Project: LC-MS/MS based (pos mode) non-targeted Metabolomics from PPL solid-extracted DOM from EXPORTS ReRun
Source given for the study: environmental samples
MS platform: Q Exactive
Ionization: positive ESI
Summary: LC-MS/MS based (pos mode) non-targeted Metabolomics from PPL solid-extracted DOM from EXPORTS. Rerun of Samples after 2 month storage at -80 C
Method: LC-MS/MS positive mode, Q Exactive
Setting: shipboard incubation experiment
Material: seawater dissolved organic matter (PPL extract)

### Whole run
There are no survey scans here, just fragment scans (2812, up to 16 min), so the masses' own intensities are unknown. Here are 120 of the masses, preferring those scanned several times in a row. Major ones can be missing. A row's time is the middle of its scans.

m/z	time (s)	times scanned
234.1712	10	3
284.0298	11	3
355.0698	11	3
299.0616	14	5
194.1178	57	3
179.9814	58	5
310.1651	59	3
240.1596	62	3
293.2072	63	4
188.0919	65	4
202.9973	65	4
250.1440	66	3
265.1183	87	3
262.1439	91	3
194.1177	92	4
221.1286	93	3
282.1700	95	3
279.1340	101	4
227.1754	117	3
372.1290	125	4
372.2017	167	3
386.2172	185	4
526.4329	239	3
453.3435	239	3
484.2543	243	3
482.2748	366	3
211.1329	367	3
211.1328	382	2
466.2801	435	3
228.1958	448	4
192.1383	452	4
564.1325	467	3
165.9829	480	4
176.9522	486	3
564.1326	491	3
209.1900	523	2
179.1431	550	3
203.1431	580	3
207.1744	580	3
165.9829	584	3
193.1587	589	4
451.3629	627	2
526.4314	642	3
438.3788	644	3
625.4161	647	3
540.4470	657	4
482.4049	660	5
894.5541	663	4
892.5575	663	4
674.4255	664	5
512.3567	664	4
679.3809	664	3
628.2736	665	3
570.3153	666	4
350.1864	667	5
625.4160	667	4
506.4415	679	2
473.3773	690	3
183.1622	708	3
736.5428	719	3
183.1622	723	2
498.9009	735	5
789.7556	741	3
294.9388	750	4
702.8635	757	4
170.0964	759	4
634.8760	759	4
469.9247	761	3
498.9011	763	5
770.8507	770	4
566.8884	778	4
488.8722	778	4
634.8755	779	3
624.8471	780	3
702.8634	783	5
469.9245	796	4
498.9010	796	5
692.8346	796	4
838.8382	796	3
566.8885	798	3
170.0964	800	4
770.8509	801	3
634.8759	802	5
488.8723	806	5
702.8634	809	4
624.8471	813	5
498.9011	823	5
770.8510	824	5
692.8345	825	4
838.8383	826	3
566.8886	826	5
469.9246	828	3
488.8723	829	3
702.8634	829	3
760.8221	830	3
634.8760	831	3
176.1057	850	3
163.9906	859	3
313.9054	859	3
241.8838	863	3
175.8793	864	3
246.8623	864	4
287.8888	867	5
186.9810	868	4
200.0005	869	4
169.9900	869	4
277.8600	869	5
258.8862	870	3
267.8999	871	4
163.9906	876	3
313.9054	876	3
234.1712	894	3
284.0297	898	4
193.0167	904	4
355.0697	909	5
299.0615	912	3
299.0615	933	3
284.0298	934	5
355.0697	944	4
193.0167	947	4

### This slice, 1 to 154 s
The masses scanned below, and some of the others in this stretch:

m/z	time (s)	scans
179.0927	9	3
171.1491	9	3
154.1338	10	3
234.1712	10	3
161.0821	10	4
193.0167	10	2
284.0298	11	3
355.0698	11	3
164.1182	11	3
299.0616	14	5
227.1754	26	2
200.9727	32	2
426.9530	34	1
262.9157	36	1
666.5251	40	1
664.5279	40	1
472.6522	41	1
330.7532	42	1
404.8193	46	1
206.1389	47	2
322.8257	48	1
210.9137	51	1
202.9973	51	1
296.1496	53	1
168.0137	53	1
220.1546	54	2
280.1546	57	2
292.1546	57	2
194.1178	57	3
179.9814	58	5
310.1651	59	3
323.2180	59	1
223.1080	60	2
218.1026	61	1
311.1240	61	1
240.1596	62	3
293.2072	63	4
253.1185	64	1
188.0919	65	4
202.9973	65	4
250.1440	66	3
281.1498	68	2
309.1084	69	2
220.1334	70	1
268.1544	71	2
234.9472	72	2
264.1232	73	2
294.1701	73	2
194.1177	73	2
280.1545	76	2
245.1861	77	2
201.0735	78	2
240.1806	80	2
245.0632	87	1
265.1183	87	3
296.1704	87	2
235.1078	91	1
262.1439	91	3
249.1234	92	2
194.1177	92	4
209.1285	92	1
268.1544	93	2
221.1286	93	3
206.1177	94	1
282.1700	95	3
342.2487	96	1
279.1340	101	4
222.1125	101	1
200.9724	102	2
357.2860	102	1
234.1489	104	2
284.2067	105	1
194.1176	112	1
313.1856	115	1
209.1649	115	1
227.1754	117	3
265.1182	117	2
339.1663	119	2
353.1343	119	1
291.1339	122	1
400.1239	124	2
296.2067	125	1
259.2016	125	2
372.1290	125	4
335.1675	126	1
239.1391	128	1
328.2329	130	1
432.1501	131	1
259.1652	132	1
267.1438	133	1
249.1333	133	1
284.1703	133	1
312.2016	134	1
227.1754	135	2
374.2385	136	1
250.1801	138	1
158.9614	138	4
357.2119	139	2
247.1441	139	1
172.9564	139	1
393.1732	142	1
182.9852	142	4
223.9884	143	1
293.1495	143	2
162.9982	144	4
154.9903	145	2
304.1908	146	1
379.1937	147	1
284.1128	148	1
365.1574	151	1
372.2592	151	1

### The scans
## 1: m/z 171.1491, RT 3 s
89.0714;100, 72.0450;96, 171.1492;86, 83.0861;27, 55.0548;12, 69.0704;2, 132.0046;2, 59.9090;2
C9H19N2O+; most likely C9H18N2O as [M+H]+. No structure assigned.
Chance of each structure for C9H18N2O [M+H]+:
3-Cyclohexyl-1,1-dimethylurea, CN(C)C(=O)NC1CCCCC1 14%
other 86%
Annotated peaks:
m/z 171.1492 C9H19N2O+ (precursor)
m/z 89.0714 C3H9N2O+
m/z 83.0861 C6H11+
m/z 72.0450 C3H6NO+
m/z 55.0548 C4H7+

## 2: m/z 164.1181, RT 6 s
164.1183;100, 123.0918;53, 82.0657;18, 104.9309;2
Ion formula C9H14N3+; adduct and structure open.
Annotated peaks:
m/z 164.1183 C9H14N3+ (precursor)
m/z 123.0918 C7H11N2+
m/z 82.0657 C5H8N+

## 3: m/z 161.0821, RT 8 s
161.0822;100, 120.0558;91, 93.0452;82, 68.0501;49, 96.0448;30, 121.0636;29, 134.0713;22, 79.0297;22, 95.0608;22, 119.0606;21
Ion formula C8H9N4+; adduct and structure open.
Annotated peaks:
m/z 161.0822 C8H9N4+ (precursor)
m/z 134.0713 C7H8N3+
m/z 121.0636 C6H7N3+•
m/z 120.0558 C6H6N3+
m/z 119.0606 C7H7N2+
m/z 95.0608 C5H7N2+
m/z 93.0452 C5H5N2+
m/z 79.0297 C4H3N2+
m/z 68.0501 C4H6N+

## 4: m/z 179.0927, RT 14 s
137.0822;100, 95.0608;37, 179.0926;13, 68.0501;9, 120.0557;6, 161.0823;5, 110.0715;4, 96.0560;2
Ion formula C8H11N4O+; adduct and structure open.
Annotated peaks:
m/z 179.0926 C8H11N4O+ (precursor)
m/z 161.0823 C8H9N4+
m/z 137.0822 C6H9N4+
m/z 120.0557 C6H6N3+
m/z 95.0608 C5H7N2+
m/z 68.0501 C4H6N+

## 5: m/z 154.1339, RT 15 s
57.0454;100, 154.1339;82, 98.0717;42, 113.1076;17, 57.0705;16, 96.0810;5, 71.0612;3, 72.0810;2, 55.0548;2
C8H16N3+; most likely C8H15N3 as [M+H]+. No structure assigned.
Annotated peaks:
m/z 154.1339 C8H16N3+ (precursor)
m/z 113.1076 C6H13N2+
m/z 98.0717 C4H8N3+
m/z 96.0810 C6H10N+
m/z 57.0705 C4H9+
m/z 57.0454 C2H5N2+

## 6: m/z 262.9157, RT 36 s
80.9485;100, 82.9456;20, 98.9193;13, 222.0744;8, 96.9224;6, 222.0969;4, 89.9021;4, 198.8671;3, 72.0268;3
Reads as inorganic or metal-containing ion.

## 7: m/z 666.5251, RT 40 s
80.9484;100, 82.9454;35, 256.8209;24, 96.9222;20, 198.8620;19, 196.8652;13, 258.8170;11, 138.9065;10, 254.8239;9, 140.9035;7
Reads as inorganic or metal-containing ion.

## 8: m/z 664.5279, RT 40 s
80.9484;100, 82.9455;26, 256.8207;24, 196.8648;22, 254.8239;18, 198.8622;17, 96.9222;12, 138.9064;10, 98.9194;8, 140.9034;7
Reads as inorganic or metal-containing ion.

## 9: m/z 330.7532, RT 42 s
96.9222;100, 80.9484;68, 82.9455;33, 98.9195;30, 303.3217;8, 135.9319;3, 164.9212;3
Reads as inorganic or metal-containing ion.

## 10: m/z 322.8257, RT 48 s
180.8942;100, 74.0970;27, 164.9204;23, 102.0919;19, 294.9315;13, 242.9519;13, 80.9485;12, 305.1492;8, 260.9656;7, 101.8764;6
Reads as inorganic or metal-containing ion.

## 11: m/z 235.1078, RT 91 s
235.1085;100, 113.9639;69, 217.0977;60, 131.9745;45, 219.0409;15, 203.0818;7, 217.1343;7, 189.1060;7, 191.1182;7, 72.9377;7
Ion formula C12H15N2O3+; adduct and structure open.

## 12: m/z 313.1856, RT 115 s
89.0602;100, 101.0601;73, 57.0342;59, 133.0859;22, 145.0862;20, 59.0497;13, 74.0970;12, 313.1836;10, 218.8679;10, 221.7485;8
C13H29O8+; most likely C13H28O8 as [M+H]+. No structure assigned. Class: Glycerolipids.
Chance of each structure for C13H28O8 [M+H]+:
OCCOCCOCCOCC(O)COCCOCCO (in silico) 13%
OCCOCCOCCOCC(CO)OCCOCCO 8%
OCCOCCOCC(COCCO)OCCOCCO 4%
pentaerythritol ethoxylate (3/4 EO/OH), OCCOCC(COCCO)(COCCO)COCCO 3%
other 72%
Annotated peaks:
m/z 313.1836 C13H29O8+ (precursor)
m/z 145.0862 C7H13O3+
m/z 133.0859 C6H13O3+
m/z 101.0601 C5H9O2+
m/z 89.0602 C4H9O2+
m/z 59.0497 C3H7O+
m/z 57.0342 C3H5O+

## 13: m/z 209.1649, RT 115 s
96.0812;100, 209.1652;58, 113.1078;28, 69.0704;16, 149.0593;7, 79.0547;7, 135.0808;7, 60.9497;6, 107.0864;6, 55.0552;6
Ion formula C12H21N2O+; adduct and structure open.
Chance of each structure for C12H20N2O [M+H]+:
1-(3,4,5,6-tetrahydro-2H-azepin-7-yl)azepan-2-one, O=C1CCCCCN1C1=NCCCCC1 11%
other 89%
Annotated peaks:
m/z 209.1652 C12H21N2O+ (precursor)
m/z 135.0808 C9H11O+
m/z 113.1078 C6H13N2+
m/z 107.0864 C8H11+
m/z 96.0812 C6H10N+
m/z 79.0547 C6H7+
m/z 69.0704 C5H9+
m/z 55.0552 C4H7+

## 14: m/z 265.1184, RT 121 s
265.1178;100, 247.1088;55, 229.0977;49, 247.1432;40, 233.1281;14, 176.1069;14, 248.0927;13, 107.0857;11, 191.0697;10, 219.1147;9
Ion formula C13H17N2O4+; adduct and structure open.
Annotated peaks:
m/z 265.1178 C13H17N2O4+ (precursor)
m/z 248.0927 C13H14NO4+
m/z 247.1088 C13H15N2O3+
m/z 229.0977 C13H13N2O2+
m/z 191.0697 C11H11O3+
m/z 176.1069 C11H14NO+
m/z 107.0857 C8H11+

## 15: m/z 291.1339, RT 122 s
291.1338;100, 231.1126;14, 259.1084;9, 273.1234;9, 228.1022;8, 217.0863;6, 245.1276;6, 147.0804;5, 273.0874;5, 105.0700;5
Ion formula C15H19N2O4+; adduct and structure open.
Annotated peaks:
m/z 291.1338 C15H19N2O4+ (precursor)
m/z 273.1234 C15H17N2O3+
m/z 259.1084 C14H15N2O3+
m/z 231.1126 C13H15N2O2+
m/z 228.1022 C14H14NO2+
m/z 217.0863 C13H13O3+
m/z 147.0804 C10H11O+
m/z 105.0700 C8H9+

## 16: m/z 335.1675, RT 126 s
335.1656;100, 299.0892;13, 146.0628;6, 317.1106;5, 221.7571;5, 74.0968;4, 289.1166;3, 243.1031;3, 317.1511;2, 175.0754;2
Small ions: 74.0968 C4H12N+.

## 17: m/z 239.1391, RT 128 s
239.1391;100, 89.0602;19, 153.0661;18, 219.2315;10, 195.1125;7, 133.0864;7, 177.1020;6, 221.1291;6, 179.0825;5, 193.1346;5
Ion formula C12H19N2O3+; adduct and structure open.
Chance of each structure for C12H18N2O3 [M+H]+:
Secobarbital, C=CCC1(C(C)CCC)C(O)=NC(=O)N=C1O 6%
Flutimide, CC(C)C=C1N=C(CC(C)C)C(=O)N(O)C1=O 5%
CC(O)CC=CC(=N)C1=C(O)C(C)N(C)C1=O (in silico) 4%
other 85%
Annotated peaks:
m/z 239.1391 C12H19N2O3+ (precursor)
m/z 221.1291 C12H17N2O2+
m/z 195.1125 C10H15N2O2+
m/z 193.1346 C11H17N2O+
m/z 179.0825 C9H11N2O2+
m/z 177.1020 C10H13N2O+
m/z 153.0661 C7H9N2O2+

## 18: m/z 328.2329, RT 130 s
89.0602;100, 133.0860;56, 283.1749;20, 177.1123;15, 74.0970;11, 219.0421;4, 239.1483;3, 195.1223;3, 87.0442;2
C14H34NO7+; most likely C14H30O7 as [M+NH4]+. No structure assigned. Class: Organooxygen compounds.
Chance of each structure for C14H30O7 [M+NH4]+:
CCOCCOCCOCCOCCOCCOCCO 48%
CCC(O)COCCOCCOCCOCCOCCO 3%
other 49%
Annotated peaks:
m/z 283.1749 C12H27O7+
m/z 177.1123 C8H17O4+
m/z 133.0860 C6H13O3+
m/z 89.0602 C4H9O2+

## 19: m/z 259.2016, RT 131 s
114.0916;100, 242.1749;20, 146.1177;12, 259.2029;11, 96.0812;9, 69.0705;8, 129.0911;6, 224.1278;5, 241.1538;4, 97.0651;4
C13H27N2O3+; most likely C13H26N2O3 as [M+H]+. No structure assigned.
Chance of each structure for C13H26N2O3 [M+H]+:
methyl 6-(6-aminohexanoylamino)hexanoate, COC(=O)CCCCCNC(=O)CCCCCN (in silico) 14%
other 86%
Annotated peaks:
m/z 259.2029 C13H27N2O3+ (precursor)
m/z 242.1749 C13H24NO3+
m/z 146.1177 C7H16NO2+
m/z 129.0911 C7H13O2+
m/z 114.0916 C6H12NO+
m/z 96.0812 C6H10N+
m/z 69.0705 C5H9+

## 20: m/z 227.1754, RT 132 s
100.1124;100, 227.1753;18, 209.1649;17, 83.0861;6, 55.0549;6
Ion formula C12H23N2O2+; adduct and structure open.
Annotated peaks:
m/z 227.1753 C12H23N2O2+ (precursor)
m/z 209.1649 C12H21N2O+
m/z 100.1124 C6H14N+
m/z 83.0861 C6H11+
m/z 55.0549 C4H7+

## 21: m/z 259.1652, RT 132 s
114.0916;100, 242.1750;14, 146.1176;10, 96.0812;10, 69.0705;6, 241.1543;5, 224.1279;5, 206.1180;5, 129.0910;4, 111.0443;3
Ion formula C12H23N2O4+; adduct and structure open. Class: Fatty Acyls.
Annotated peaks:
m/z 241.1543 C12H21N2O3+
m/z 224.1279 C12H18NO3+
m/z 206.1180 C12H16NO2+
m/z 146.1176 C7H16NO2+
m/z 114.0916 C6H12NO+
m/z 96.0812 C6H10N+
m/z 69.0705 C5H9+

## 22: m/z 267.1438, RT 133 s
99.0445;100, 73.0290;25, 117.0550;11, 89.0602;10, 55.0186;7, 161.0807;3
C11H23O7+; most likely C11H22O7 as [M+H]+. No structure assigned.
Chance of each structure for C11H22O7 [M+H]+:
O=C(O)CCOCCOCCOCCOCCO (in silico) 4%
O=C(CCO)OCCOCCOCCOCCO (in silico) 3%
O=C(CCOCCO)OCCOCCOCCO (in silico) 3%
other 90%
Annotated peaks:
m/z 117.0550 C5H9O3+
m/z 99.0445 C5H7O2+
m/z 89.0602 C4H9O2+
m/z 73.0290 C3H5O2+
m/z 55.0186 C3H3O+

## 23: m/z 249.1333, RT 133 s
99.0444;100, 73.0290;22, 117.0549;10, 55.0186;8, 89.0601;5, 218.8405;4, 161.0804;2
Ion formula C11H21O6+; adduct and structure open.
Chance of each structure for C11H20O6 [M+H]+:
2-[2-[2-(2-hydroxyethoxy)ethoxy]ethoxy]ethyl prop-2-enoate, C=CC(=O)OCCOCCOCCOCCO 23%
O=C1CCOCCOCCOCCOCCO1 (in silico) 4%
other 73%
Annotated peaks:
m/z 117.0549 C5H9O3+
m/z 99.0444 C5H7O2+
m/z 89.0601 C4H9O2+
m/z 73.0290 C3H5O2+
m/z 55.0186 C3H3O+

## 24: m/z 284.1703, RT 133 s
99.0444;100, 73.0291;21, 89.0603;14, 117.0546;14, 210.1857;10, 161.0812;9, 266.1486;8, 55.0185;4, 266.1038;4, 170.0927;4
Elutes with scan 22, and the two masses fit one molecule, C11H22O7, as [M+H]+ there and [M+NH4]+ here. So this ion is probably C11H26NO7+.
Chance of each structure for C11H22O7 [M+NH4]+:
O=C(O)CCOCCOCCOCCOCCO (in silico) 10%
O=C(CCOCCOCCOCCO)OCCO (in silico) 5%
other 85%
Annotated peaks:
m/z 117.0546 C5H9O3+
m/z 99.0444 C5H7O2+
m/z 89.0603 C4H9O2+
m/z 73.0291 C3H5O2+
m/z 55.0185 C3H3O+

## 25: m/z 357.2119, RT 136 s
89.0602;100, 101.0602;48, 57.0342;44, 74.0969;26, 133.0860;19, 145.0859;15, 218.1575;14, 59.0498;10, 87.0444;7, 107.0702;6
C15H33O9+; most likely C15H32O9 as [M+H]+. No structure assigned.
Chance of each structure for C15H32O9 [M+H]+:
1,3-bis[2-[2-(2-hydroxyethoxy)ethoxy]ethoxy]propan-2-ol, OCCOCCOCCOCC(O)COCCOCCOCCO 16%
other 84%
Annotated peaks:
m/z 145.0859 C7H13O3+
m/z 133.0860 C6H13O3+
m/z 107.0702 C4H11O3+
m/z 101.0602 C5H9O2+
m/z 89.0602 C4H9O2+
m/z 87.0444 C4H7O2+
m/z 59.0498 C3H7O+
m/z 57.0342 C3H5O+

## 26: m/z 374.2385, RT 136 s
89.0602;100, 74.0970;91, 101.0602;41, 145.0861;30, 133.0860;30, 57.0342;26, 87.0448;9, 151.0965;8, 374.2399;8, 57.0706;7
Elutes with scan 25, and the two masses fit one molecule, C15H32O9, as [M+H]+ there and [M+NH4]+ here. So this ion is probably C15H36NO9+.
Annotated peaks:
m/z 374.2399 C15H36NO9+ (precursor)
m/z 151.0965 C6H15O4+
m/z 145.0861 C7H13O3+
m/z 133.0860 C6H13O3+
m/z 101.0602 C5H9O2+
m/z 89.0602 C4H9O2+
m/z 87.0448 C4H7O2+
m/z 57.0706 C4H9+
m/z 57.0342 C3H5O+

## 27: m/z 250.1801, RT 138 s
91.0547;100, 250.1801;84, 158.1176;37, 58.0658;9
C15H24NO2+; most likely C15H24NO2 as [M]+. No structure assigned.
Chance of each structure:
C[N+](C)(CCCCCC(=O)O)Cc1ccccc1 as [M]+ (in silico) 21%
8-(benzylamino)octanoic acid, O=C(O)CCCCCCCNCc1ccccc1 as [M+H]+ 3%
other 76%
Annotated peaks:
m/z 250.1801 C15H24NO2+ (precursor)
m/z 158.1176 C8H16NO2+
m/z 91.0547 C7H7+
m/z 58.0658 C3H8N+

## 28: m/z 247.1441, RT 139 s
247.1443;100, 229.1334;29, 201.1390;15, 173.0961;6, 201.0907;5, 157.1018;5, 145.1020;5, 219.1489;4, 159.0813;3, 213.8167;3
Ion formula C14H19N2O2+; adduct and structure open.
Annotated peaks:
m/z 247.1443 C14H19N2O2+ (precursor)
m/z 229.1334 C14H17N2O+
m/z 219.1489 C13H19N2O+
m/z 201.1390 C13H17N2+
m/z 201.0907 C13H13O2+
m/z 173.0961 C12H13O+
m/z 159.0813 C11H11O+
m/z 157.1018 C12H13+
m/z 145.1020 C11H13+

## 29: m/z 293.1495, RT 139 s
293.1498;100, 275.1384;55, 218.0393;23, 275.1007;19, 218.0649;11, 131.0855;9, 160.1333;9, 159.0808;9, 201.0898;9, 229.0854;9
Ion formula C15H21N2O4+; adduct and structure open. This scan alone may not settle the call.

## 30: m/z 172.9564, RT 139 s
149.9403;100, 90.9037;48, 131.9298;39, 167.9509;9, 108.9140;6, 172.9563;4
Reads as inorganic or metal-containing ion.

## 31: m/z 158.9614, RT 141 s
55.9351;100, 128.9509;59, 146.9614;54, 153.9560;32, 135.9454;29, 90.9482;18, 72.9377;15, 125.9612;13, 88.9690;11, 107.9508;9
Reads as salt cluster ion.

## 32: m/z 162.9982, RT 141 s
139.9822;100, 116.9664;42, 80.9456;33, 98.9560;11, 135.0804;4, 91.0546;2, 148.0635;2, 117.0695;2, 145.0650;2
Reads as inorganic or metal-containing ion.

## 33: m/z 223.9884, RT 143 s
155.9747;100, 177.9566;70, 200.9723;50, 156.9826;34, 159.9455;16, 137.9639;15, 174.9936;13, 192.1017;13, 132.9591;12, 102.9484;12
Reads as inorganic or metal-containing ion.

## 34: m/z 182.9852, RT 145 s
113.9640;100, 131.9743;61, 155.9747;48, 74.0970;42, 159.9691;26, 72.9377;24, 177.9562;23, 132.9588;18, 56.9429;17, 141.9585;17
Reads as inorganic or metal-containing ion.

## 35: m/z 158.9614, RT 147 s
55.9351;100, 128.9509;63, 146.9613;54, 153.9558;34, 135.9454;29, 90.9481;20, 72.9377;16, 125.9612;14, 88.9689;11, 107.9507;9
Reads as salt cluster ion.

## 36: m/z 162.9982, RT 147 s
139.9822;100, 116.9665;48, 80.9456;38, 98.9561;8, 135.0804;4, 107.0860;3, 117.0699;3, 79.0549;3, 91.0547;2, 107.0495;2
Reads as inorganic or metal-containing ion.

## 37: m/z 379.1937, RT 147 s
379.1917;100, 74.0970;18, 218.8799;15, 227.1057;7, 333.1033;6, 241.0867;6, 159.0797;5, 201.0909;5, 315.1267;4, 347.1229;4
Small ions: 74.0970 C4H12N+.

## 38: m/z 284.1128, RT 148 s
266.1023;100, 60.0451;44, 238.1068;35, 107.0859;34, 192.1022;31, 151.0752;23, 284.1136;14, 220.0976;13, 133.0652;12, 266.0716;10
C13H18NO6+; most likely C13H17NO6 as [M+H]+. No structure assigned.
Annotated peaks:
m/z 284.1136 C13H18NO6+ (precursor)
m/z 266.1023 C13H16NO5+
m/z 238.1068 C12H16NO4+
m/z 220.0976 C12H14NO3+
m/z 192.1022 C11H14NO2+
m/z 151.0752 C9H11O2+
m/z 133.0652 C9H9O+
m/z 107.0859 C8H11+
m/z 60.0451 C2H6NO+

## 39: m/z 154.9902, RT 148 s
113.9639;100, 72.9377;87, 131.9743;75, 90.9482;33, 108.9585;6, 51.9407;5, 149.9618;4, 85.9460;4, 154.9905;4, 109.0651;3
Reads as inorganic or metal-containing ion.

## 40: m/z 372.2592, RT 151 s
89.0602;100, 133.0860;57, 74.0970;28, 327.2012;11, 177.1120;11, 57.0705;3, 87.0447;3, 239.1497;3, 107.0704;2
Ion formula C16H38NO8+; adduct and structure open.
Annotated peaks:
m/z 327.2012 C14H31O8+
m/z 177.1120 C8H17O4+
m/z 133.0860 C6H13O3+
m/z 89.0602 C4H9O2+

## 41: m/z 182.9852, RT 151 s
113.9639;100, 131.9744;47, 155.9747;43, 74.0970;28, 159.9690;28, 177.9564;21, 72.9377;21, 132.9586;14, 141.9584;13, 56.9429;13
Reads as inorganic or metal-containing ion.

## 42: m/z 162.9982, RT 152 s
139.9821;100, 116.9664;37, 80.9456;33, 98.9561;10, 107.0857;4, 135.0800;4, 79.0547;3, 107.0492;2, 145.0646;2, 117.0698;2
Reads as inorganic or metal-containing ion.

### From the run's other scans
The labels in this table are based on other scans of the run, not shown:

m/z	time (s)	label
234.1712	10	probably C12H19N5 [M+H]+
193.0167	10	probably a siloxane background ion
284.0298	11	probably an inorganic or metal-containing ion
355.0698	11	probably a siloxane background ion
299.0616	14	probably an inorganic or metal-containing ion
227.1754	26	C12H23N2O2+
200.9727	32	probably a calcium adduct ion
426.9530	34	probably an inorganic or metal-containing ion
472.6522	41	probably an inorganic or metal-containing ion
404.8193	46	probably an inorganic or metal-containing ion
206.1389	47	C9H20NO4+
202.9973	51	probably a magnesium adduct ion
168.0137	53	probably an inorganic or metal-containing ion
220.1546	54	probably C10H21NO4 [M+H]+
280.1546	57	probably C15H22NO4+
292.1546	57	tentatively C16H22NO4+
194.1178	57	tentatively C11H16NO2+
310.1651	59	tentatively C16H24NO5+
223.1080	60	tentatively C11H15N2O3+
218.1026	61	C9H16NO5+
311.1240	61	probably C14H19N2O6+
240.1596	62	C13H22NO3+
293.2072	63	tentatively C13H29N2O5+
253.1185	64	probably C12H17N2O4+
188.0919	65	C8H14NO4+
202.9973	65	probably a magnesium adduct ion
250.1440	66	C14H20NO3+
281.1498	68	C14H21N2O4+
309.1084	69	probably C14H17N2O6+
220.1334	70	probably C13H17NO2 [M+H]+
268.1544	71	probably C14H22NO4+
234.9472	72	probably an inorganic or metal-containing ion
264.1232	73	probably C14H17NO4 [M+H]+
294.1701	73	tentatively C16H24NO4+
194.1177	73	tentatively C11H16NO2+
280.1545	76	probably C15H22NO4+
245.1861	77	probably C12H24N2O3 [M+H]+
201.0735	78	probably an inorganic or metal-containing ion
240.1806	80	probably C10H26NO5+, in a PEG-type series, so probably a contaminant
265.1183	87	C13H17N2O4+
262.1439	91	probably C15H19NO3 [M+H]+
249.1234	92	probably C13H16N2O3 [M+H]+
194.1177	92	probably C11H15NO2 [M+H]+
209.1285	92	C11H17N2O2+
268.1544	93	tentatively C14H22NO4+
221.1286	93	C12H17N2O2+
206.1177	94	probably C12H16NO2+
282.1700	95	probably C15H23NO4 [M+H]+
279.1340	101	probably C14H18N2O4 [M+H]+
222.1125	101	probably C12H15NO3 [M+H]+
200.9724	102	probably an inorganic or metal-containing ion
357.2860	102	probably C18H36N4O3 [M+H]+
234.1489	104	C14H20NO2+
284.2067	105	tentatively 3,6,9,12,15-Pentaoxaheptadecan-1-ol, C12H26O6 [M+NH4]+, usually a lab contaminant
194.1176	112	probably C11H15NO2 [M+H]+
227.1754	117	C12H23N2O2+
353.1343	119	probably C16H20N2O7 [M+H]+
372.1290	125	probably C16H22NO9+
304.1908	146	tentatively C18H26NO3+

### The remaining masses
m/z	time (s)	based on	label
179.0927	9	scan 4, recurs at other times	C8H11N4O+ (perhaps background, or a peak's tail)
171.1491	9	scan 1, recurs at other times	probably C9H18N2O [M+H]+ (perhaps background, or a peak's tail)
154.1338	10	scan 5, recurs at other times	probably C8H15N3 [M+H]+ (perhaps background, or a peak's tail)
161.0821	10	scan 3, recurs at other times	C8H9N4+ (perhaps background, or a peak's tail)
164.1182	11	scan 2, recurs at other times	C9H14N3+ (perhaps background, or a peak's tail)
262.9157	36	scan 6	probably an inorganic or metal-containing ion
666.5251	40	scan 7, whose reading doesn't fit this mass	unknown
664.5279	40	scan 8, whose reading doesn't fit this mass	unknown
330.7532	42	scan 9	probably an inorganic or metal-containing ion
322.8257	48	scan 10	probably an inorganic or metal-containing ion
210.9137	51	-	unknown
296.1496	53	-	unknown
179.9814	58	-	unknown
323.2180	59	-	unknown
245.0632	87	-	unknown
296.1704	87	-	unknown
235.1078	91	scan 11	probably C12H15N2O3+
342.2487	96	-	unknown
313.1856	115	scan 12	probably C13H28O8 [M+H]+
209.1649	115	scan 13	C12H21N2O+
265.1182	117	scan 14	C13H17N2O4+
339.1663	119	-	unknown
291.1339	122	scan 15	C15H19N2O4+
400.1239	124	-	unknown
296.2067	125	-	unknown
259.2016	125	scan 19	probably C13H26N2O3 [M+H]+
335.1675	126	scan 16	unknown
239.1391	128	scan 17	C12H19N2O3+
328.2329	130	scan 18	probably C14H30O7 [M+NH4]+, in a PEG-type series, so probably a contaminant
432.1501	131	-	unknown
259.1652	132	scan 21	C12H23N2O4+
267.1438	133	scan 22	probably C11H22O7 [M+H]+
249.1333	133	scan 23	C11H21O6+
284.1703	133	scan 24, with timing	probably [M+NH4]+ of the molecule that gives 267.1438 (C11H22O7)
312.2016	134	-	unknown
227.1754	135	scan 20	C12H23N2O2+
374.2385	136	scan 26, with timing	probably [M+NH4]+ of the molecule that gives 357.2119 (C15H32O9)
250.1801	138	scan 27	probably C15H24NO2 [M]+
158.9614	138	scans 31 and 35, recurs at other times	probably a salt cluster ion (perhaps background, or a peak's tail)
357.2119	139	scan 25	probably C15H32O9 [M+H]+
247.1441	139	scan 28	C14H19N2O2+
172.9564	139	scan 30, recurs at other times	probably an inorganic or metal-containing ion (perhaps background, or a peak's tail)
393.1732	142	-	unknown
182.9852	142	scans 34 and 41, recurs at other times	probably an inorganic or metal-containing ion (perhaps background, or a peak's tail)
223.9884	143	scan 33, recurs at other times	probably an inorganic or metal-containing ion (perhaps background, or a peak's tail)
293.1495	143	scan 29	probably C15H21N2O4+
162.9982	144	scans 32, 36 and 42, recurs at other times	probably an inorganic or metal-containing ion (perhaps background, or a peak's tail)
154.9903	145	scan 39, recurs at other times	probably an inorganic or metal-containing ion (perhaps background, or a peak's tail)
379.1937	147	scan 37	unknown
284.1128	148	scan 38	probably C13H17NO6 [M+H]+
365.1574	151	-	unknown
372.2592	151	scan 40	C16H38NO8+, in a PEG-type series, so probably a contaminant

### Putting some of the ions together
- At 133 s, 2 masses probably come from one molecule, C11H22O7: 267.1438 [M+H]+ and 284.1703 [M+NH4]+.
- At 139 s, 2 masses probably come from one molecule, C15H32O9: 357.2119 [M+H]+ and 374.2385 [M+NH4]+.